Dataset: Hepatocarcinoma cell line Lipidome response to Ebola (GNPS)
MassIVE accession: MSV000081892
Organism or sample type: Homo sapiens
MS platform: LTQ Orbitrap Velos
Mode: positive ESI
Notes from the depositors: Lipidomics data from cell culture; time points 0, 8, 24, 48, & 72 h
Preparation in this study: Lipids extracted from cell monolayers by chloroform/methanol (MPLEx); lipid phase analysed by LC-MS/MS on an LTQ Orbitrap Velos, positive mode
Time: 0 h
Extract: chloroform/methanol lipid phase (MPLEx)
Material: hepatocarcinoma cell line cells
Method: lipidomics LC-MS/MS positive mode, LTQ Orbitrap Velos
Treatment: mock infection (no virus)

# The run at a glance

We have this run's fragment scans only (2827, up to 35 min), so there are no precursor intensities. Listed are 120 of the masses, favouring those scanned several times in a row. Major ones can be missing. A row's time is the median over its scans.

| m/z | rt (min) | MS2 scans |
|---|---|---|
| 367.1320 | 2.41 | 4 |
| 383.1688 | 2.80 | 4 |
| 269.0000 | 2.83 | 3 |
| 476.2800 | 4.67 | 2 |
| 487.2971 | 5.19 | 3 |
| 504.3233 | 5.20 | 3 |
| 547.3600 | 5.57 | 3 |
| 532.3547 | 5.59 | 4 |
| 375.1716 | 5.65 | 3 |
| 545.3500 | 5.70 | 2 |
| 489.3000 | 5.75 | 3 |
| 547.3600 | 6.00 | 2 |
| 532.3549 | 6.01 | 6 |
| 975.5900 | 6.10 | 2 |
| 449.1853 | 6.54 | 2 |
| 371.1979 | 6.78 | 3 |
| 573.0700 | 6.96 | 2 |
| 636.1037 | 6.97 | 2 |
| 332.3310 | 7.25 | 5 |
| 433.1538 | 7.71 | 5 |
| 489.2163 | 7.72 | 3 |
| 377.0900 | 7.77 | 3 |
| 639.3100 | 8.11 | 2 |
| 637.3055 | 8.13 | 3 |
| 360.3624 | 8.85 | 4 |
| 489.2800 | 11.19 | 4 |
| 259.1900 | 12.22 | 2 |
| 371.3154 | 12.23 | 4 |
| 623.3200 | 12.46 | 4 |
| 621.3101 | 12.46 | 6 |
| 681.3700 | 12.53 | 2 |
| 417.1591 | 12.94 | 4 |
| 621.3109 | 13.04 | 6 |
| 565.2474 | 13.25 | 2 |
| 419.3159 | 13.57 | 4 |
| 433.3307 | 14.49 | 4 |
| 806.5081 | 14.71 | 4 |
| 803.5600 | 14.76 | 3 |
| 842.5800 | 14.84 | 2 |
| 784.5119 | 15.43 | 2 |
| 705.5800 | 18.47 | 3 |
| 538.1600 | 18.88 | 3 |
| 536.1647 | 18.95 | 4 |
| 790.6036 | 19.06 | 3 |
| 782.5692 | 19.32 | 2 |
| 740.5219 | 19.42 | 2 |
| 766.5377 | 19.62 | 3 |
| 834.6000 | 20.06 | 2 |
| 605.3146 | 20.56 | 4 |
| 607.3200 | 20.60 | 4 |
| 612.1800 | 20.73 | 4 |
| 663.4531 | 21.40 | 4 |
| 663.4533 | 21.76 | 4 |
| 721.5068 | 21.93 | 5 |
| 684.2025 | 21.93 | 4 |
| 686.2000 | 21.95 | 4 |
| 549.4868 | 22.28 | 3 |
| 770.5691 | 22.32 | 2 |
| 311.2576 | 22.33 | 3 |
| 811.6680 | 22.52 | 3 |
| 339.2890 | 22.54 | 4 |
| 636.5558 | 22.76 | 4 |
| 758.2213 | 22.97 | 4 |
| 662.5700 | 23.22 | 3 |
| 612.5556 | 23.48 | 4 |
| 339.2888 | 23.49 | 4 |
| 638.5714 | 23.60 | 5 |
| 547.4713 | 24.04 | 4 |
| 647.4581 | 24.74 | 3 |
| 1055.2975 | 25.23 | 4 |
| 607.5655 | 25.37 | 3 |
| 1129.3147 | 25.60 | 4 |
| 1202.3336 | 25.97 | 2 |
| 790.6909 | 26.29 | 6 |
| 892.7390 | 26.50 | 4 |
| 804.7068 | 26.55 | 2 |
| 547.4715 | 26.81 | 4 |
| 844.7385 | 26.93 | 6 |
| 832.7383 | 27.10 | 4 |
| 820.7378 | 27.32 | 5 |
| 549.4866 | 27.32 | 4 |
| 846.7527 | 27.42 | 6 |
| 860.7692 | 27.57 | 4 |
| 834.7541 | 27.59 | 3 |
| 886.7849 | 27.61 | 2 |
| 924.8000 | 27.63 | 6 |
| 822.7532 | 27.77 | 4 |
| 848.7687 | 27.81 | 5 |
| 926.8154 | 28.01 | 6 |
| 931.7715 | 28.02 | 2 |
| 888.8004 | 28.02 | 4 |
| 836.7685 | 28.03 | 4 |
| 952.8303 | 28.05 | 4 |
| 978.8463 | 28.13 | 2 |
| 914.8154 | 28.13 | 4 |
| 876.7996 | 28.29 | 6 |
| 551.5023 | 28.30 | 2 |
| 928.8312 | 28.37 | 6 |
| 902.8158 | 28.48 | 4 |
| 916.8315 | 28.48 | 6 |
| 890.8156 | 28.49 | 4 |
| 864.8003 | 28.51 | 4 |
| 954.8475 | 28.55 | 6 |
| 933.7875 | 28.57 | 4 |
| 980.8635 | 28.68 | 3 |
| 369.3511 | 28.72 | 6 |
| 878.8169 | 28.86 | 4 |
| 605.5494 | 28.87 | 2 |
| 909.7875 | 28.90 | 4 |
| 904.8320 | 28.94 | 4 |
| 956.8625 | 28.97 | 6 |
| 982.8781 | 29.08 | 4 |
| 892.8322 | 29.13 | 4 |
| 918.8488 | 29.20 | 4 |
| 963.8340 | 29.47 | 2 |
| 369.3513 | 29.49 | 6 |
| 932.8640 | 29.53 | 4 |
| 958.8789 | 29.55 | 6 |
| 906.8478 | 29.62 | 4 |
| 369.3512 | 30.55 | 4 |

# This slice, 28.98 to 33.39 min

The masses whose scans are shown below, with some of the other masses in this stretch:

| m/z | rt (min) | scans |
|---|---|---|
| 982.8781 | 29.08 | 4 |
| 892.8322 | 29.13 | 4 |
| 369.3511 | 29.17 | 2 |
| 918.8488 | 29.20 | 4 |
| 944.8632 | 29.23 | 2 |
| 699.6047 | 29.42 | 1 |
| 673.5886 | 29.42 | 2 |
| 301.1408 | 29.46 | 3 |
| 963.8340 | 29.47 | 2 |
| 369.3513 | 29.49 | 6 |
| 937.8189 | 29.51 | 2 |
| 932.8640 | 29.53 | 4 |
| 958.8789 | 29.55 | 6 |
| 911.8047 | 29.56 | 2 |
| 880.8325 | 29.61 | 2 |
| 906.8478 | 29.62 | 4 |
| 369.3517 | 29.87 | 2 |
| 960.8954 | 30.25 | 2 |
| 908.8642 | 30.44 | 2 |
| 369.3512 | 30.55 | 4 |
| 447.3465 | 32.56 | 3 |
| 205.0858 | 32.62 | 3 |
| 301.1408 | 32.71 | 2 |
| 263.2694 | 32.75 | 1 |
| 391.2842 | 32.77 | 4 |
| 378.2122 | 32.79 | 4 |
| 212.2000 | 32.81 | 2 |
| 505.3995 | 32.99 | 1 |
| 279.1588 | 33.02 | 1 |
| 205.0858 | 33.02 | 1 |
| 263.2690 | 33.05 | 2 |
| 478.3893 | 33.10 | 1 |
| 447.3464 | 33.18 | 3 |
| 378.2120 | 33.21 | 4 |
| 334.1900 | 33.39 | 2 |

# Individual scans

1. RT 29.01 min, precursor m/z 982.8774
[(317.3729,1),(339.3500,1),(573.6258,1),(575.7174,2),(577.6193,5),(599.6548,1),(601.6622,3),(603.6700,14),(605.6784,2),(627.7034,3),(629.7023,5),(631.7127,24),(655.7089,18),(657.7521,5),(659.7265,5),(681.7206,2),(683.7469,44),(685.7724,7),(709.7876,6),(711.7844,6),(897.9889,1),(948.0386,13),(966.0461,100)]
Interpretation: Best ion formula, uncertain: C63H116NO6+. Some main peaks are unassigned, so the spectrum may be mixed.

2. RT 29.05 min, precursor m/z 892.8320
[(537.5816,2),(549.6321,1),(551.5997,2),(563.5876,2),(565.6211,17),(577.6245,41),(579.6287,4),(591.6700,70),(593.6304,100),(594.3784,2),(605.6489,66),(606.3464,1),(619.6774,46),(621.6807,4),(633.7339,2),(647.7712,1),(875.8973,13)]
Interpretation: Best ion formula, uncertain: C56H110NO6+.
Peaks: 619.6774 C43H87O+

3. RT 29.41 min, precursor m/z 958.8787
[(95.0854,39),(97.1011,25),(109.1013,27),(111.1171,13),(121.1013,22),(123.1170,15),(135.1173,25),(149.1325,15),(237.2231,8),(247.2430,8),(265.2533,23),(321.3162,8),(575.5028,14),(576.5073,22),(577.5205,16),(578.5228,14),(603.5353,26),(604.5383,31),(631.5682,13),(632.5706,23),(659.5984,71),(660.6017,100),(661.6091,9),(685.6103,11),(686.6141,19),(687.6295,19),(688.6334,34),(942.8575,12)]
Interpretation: [M+NH4]+ of TG 58:3, C61H112O6 (rule-based lipid annotation). Only the total of carbons and double bonds is known.
Peaks: 95.0854 C7H11+; 97.1011 C7H13+; 109.1013 C8H13+; 111.1171 C8H15+; 121.1013 C9H13+; 123.1170 C9H15+; 135.1173 C10H15+; 149.1325 C11H17+; 247.2430 C18H31+; 265.2533 C18H33O+; 321.3162 C22H41O+; 575.5028 C37H67O4+; 577.5205 C37H69O4+; 603.5353 C39H71O4+; 631.5682 C41H75O4+; 659.5984 C43H79O4+; 687.6295 C45H83O4+

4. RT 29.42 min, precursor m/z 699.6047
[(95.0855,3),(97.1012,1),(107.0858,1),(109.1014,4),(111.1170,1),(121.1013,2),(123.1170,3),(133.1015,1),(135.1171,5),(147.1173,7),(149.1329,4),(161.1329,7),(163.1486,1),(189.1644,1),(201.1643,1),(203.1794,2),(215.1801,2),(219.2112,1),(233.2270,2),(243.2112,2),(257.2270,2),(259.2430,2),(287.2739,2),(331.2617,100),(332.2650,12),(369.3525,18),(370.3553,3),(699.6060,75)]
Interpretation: Probably CE 20:2, C47H80O2, as [M+Na]+.
Peaks: 135.1171 C10H15+; 147.1173 C11H15+; 149.1329 C11H17+; 161.1329 C12H17+; 331.2617 C20H36NaO2+; 369.3525 C27H45+; 699.6060 precursor

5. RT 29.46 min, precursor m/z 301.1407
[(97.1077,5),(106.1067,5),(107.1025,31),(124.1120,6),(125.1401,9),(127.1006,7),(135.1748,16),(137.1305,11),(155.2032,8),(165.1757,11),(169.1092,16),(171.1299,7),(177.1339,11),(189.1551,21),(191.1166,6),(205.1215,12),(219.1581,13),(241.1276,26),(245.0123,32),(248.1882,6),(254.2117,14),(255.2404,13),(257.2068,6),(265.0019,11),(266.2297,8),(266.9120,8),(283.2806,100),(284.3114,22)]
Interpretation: Best ion formula, uncertain: C16H22NaO4+. This scan alone may not settle the call.

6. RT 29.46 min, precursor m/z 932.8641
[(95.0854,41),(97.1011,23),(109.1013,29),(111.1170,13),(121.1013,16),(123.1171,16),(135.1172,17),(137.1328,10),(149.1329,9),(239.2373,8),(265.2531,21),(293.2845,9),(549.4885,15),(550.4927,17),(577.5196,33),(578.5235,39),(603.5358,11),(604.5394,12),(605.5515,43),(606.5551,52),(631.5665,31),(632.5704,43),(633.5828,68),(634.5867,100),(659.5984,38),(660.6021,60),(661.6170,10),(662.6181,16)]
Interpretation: Lipid: TG 56:2 (C59H110O6, [M+NH4]+).
Peaks: 95.0854 C7H11+; 97.1011 C7H13+; 109.1013 C8H13+; 111.1170 C8H15+; 121.1013 C9H13+; 123.1171 C9H15+; 135.1172 C10H15+; 137.1328 C10H17+; 149.1329 C11H17+; 239.2373 C16H31O+; 265.2531 C18H33O+; 293.2845 C20H37O+; 549.4885 C35H65O4+; 577.5196 C37H69O4+; 603.5358 C39H71O4+; 605.5515 C39H73O4+; 631.5665 C41H75O4+; 633.5828 C41H77O4+; 659.5984 C43H79O4+

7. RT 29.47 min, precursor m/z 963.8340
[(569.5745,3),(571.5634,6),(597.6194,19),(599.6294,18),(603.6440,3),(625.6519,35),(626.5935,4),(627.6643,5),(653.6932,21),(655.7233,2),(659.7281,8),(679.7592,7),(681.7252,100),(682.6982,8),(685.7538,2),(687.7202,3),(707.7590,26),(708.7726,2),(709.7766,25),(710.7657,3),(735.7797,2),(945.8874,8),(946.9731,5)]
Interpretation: Comes out with scan 3, and together they fit one molecule, C61H112O6, as [M+NH4]+ there and [M+Na]+ here. The ion is then C61H112NaO6+.
Peaks: 597.6194 C39H81O3+; 625.6519 C41H85O3+

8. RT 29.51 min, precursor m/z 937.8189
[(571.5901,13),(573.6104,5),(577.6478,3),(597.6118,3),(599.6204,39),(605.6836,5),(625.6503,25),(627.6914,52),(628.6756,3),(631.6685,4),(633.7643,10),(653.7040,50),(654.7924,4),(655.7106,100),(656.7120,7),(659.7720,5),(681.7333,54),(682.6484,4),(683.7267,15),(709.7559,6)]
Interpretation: Appears at about the same time as scan 6, and together they fit one molecule, C59H110O6, as [M+NH4]+ there and [M+Na]+ here. That would make the ion C59H110NaO6+.

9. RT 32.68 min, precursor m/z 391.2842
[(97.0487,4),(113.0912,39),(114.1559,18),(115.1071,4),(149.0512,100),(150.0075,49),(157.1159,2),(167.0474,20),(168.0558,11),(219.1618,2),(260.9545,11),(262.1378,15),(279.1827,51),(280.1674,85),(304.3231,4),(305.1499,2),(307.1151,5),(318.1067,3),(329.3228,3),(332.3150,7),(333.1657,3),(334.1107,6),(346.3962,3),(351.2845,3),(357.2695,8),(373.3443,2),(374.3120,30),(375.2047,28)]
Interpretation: Best ion formula, uncertain: C24H39O4+. This scan alone may not settle the call. Some main peaks are unassigned, so the spectrum may be mixed.

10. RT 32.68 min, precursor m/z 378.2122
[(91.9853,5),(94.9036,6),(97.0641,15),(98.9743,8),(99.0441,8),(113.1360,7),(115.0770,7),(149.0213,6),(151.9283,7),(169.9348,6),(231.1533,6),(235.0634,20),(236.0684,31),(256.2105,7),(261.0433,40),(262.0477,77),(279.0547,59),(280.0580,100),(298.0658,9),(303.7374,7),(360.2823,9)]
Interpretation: Best ion formula, uncertain: C17H32NO8+. This spectrum alone may not be enough to confirm it.

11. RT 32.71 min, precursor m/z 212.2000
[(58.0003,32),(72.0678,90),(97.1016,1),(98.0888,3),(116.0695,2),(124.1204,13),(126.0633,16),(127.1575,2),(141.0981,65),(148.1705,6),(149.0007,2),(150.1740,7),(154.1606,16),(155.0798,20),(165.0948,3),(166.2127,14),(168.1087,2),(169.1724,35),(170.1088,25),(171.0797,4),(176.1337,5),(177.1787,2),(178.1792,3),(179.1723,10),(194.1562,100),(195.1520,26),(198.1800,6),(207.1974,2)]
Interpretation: Best ion formula, uncertain: C13H26NO+. This scan alone may not settle the call. Some main peaks are unassigned, so the spectrum may be mixed.

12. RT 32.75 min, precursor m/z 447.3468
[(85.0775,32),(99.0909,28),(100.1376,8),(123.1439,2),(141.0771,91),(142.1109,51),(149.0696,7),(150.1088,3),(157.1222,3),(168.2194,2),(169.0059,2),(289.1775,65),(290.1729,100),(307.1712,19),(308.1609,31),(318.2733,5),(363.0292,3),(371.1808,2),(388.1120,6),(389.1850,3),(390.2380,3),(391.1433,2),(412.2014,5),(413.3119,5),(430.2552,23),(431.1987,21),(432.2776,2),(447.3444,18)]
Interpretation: Best ion formula, uncertain: C28H47O4+. This scan alone may not settle the call. Some main peaks are unassigned, so the spectrum may be mixed.

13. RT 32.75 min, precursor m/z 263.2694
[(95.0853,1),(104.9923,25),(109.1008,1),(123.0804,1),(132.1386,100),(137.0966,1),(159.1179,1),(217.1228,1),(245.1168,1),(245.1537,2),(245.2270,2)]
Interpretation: Best ion formula, uncertain: C14H35N2O2+.
Peaks: 132.1386 C7H18NO+

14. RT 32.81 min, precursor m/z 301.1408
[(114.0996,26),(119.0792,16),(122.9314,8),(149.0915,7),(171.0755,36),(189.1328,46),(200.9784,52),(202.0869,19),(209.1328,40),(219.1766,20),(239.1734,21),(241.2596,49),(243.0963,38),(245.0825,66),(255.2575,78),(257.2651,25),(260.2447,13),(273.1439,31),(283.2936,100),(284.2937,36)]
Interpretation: Ion formula C16H22NaO4+; adduct and structure open. This ion alone may not settle the call.

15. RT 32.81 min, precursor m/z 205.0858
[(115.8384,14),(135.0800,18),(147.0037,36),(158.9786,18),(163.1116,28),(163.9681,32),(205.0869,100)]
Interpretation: Best ion formula, uncertain: C12H13O3+. This scan alone may not settle the call.

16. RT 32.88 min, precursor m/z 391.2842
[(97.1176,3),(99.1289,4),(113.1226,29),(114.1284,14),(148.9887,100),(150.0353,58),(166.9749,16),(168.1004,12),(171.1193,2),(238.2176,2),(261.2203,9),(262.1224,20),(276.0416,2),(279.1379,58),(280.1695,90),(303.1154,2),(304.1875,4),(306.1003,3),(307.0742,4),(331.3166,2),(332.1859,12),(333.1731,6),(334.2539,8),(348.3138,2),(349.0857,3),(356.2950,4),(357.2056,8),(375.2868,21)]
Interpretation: Ion formula C24H39O4+; adduct and structure open. This scan alone may not settle the call. Some main peaks are unassigned, so the spectrum may be mixed.

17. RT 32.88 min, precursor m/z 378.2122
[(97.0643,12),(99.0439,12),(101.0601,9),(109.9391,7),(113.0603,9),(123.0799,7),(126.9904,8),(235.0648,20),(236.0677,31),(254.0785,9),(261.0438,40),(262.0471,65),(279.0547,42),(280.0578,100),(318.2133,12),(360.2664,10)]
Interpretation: Best ion formula, uncertain: C17H32NO8+. This spectrum alone may not be enough to confirm it.

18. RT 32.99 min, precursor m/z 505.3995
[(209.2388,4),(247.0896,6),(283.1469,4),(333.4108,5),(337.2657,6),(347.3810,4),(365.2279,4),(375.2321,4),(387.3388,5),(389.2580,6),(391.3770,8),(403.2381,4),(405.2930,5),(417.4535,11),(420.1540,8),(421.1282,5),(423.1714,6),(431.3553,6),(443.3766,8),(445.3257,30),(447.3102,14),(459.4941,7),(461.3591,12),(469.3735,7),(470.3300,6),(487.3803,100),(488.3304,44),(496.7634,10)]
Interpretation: Best ion formula, uncertain: C30H53N2O4+. This scan alone may not settle the call. Some main peaks are unassigned, so the spectrum may be mixed.

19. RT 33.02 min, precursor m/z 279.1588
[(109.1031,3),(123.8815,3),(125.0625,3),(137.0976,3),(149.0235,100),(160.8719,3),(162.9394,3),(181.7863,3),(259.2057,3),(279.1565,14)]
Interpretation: C16H23O4+; most likely C16H22O4 as [M+H]+. No structure assigned. Likely class: Benzene and substituted derivatives. This scan alone may not settle the call.
Chance of each structure for C16H22O4 [M+H]+: 0.25 Dibutyl phthalate, CCCCOC(=O)c1ccccc1C(=O)OCCCC; 0.06 Octyl hydrogen phthalate, CCCCCCCCOC(=O)c1ccccc1C(=O)O; 0.06 Diisobutyl phthalate, CC(C)COC(=O)c1ccccc1C(=O)OCC(C)C; 0.63 something else
Peaks: 149.0235 C8H5O3+; 279.1565 precursor

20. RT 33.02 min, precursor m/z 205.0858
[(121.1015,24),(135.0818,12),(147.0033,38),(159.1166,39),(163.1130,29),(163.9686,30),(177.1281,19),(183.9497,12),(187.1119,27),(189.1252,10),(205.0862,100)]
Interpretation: Best ion formula, uncertain: C12H13O3+. This scan alone may not settle the call.

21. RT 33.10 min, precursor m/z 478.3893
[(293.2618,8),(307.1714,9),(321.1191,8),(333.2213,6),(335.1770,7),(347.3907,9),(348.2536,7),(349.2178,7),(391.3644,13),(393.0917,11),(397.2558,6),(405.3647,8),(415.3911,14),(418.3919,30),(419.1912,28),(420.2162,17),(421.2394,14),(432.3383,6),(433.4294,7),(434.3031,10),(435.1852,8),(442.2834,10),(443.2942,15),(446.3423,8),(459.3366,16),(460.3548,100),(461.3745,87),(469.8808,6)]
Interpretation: Best ion formula, uncertain: C29H52NO4+. This scan alone may not settle the call.

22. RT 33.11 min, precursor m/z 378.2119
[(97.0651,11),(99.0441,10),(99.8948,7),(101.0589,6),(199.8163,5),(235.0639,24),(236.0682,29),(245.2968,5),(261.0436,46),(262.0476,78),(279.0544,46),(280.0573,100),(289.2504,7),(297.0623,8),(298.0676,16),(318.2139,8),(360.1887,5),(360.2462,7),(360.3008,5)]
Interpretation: By mass alone: 99.0441 C5H7O2+, 97.0651 C6H9O+.

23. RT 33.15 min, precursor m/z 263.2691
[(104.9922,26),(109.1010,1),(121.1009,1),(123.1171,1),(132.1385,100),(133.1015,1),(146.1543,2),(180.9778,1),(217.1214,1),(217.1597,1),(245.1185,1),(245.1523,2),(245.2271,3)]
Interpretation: Best ion formula, uncertain: C14H35N2O2+.
Peaks: 132.1385 C7H18NO+

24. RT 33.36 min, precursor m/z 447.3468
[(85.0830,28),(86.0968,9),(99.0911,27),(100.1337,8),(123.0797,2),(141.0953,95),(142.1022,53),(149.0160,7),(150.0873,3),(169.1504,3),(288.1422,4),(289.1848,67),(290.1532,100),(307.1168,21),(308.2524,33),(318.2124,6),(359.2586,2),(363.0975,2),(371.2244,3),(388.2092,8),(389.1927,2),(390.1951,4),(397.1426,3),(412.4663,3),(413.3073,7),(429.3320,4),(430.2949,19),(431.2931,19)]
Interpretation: Best ion formula, uncertain: C28H47O4+. Some main peaks are unassigned, so the spectrum may be mixed.

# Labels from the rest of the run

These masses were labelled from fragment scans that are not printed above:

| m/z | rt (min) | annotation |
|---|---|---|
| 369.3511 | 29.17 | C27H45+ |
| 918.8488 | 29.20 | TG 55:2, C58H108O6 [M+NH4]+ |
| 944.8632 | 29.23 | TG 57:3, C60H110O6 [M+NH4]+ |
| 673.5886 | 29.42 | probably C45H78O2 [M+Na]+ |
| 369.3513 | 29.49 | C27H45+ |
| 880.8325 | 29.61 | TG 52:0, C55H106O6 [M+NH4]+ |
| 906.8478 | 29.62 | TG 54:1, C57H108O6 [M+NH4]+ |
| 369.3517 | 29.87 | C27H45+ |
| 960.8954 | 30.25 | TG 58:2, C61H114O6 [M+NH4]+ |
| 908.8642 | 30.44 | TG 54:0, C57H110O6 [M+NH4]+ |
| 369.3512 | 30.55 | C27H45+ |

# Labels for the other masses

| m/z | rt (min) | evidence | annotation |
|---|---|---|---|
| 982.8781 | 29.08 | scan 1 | tentatively C63H116NO6+ (the spectrum may be mixed) |
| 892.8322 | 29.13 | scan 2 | tentatively C56H110NO6+ |
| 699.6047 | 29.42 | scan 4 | likely CE 20:2, C47H80O2 [M+Na]+ |
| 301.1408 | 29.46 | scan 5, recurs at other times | tentatively C16H22NaO4+ (perhaps background, or a peak's tail) |
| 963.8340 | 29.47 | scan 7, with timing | probably [M+Na]+ of the molecule that gives 958.8789 (TG 58:3) |
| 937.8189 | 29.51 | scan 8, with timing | probably [M+Na]+ of the molecule that gives 932.8640 (TG 56:2) |
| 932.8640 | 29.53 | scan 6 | TG 56:2, C59H110O6 [M+NH4]+ |
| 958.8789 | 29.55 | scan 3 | TG 58:3, C61H112O6 [M+NH4]+ |
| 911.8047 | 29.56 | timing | probably [M+Na]+ of the molecule that gives 906.8478 (TG 54:1) |
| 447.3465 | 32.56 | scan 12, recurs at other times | tentatively C28H47O4+ (the spectrum may be mixed) (perhaps background, or a peak's tail) |
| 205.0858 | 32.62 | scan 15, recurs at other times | tentatively C12H13O3+ (perhaps background, or a peak's tail) |
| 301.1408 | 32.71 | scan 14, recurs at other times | probably C16H22NaO4+ (perhaps background, or a peak's tail) |
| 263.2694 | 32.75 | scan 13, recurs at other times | tentatively C14H35N2O2+ (perhaps background, or a peak's tail) |
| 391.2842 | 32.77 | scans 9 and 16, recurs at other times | tentatively C24H39O4+ (the spectrum may be mixed) (perhaps background, or a peak's tail) |
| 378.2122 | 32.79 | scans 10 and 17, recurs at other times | tentatively C17H32NO8+ (perhaps background, or a peak's tail) |
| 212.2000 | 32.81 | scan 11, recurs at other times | tentatively C13H26NO+ (the spectrum may be mixed) (perhaps background, or a peak's tail) |
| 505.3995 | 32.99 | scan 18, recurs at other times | tentatively C30H53N2O4+ (the spectrum may be mixed) (perhaps background, or a peak's tail) |
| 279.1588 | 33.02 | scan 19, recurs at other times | probably C16H22O4 [M+H]+ (perhaps background, or a peak's tail) |
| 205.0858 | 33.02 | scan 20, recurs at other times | tentatively C12H13O3+ (perhaps background, or a peak's tail) |
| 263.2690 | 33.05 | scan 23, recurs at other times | tentatively C14H35N2O2+ (perhaps background, or a peak's tail) |
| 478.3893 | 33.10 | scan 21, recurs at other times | tentatively C29H52NO4+ (perhaps background, or a peak's tail) |
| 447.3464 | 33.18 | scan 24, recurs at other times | tentatively C28H47O4+ (the spectrum may be mixed) (perhaps background, or a peak's tail) |
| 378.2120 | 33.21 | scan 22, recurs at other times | no label (perhaps background, or a peak's tail) |
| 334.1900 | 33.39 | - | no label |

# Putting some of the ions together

- At 29.53 min, 2 masses probably come from one molecule, TG 56:2 (C59H110O6): 932.8640 [M+NH4]+ and 937.8189 [M+Na]+.
- At 29.55 min, 2 masses probably come from one molecule, TG 58:3 (C61H112O6): 958.8789 [M+NH4]+ and 963.8340 [M+Na]+.
- At 29.62 min, 2 masses probably come from one molecule, TG 54:1 (C57H108O6): 906.8478 [M+NH4]+ and 911.8047 [M+Na]+.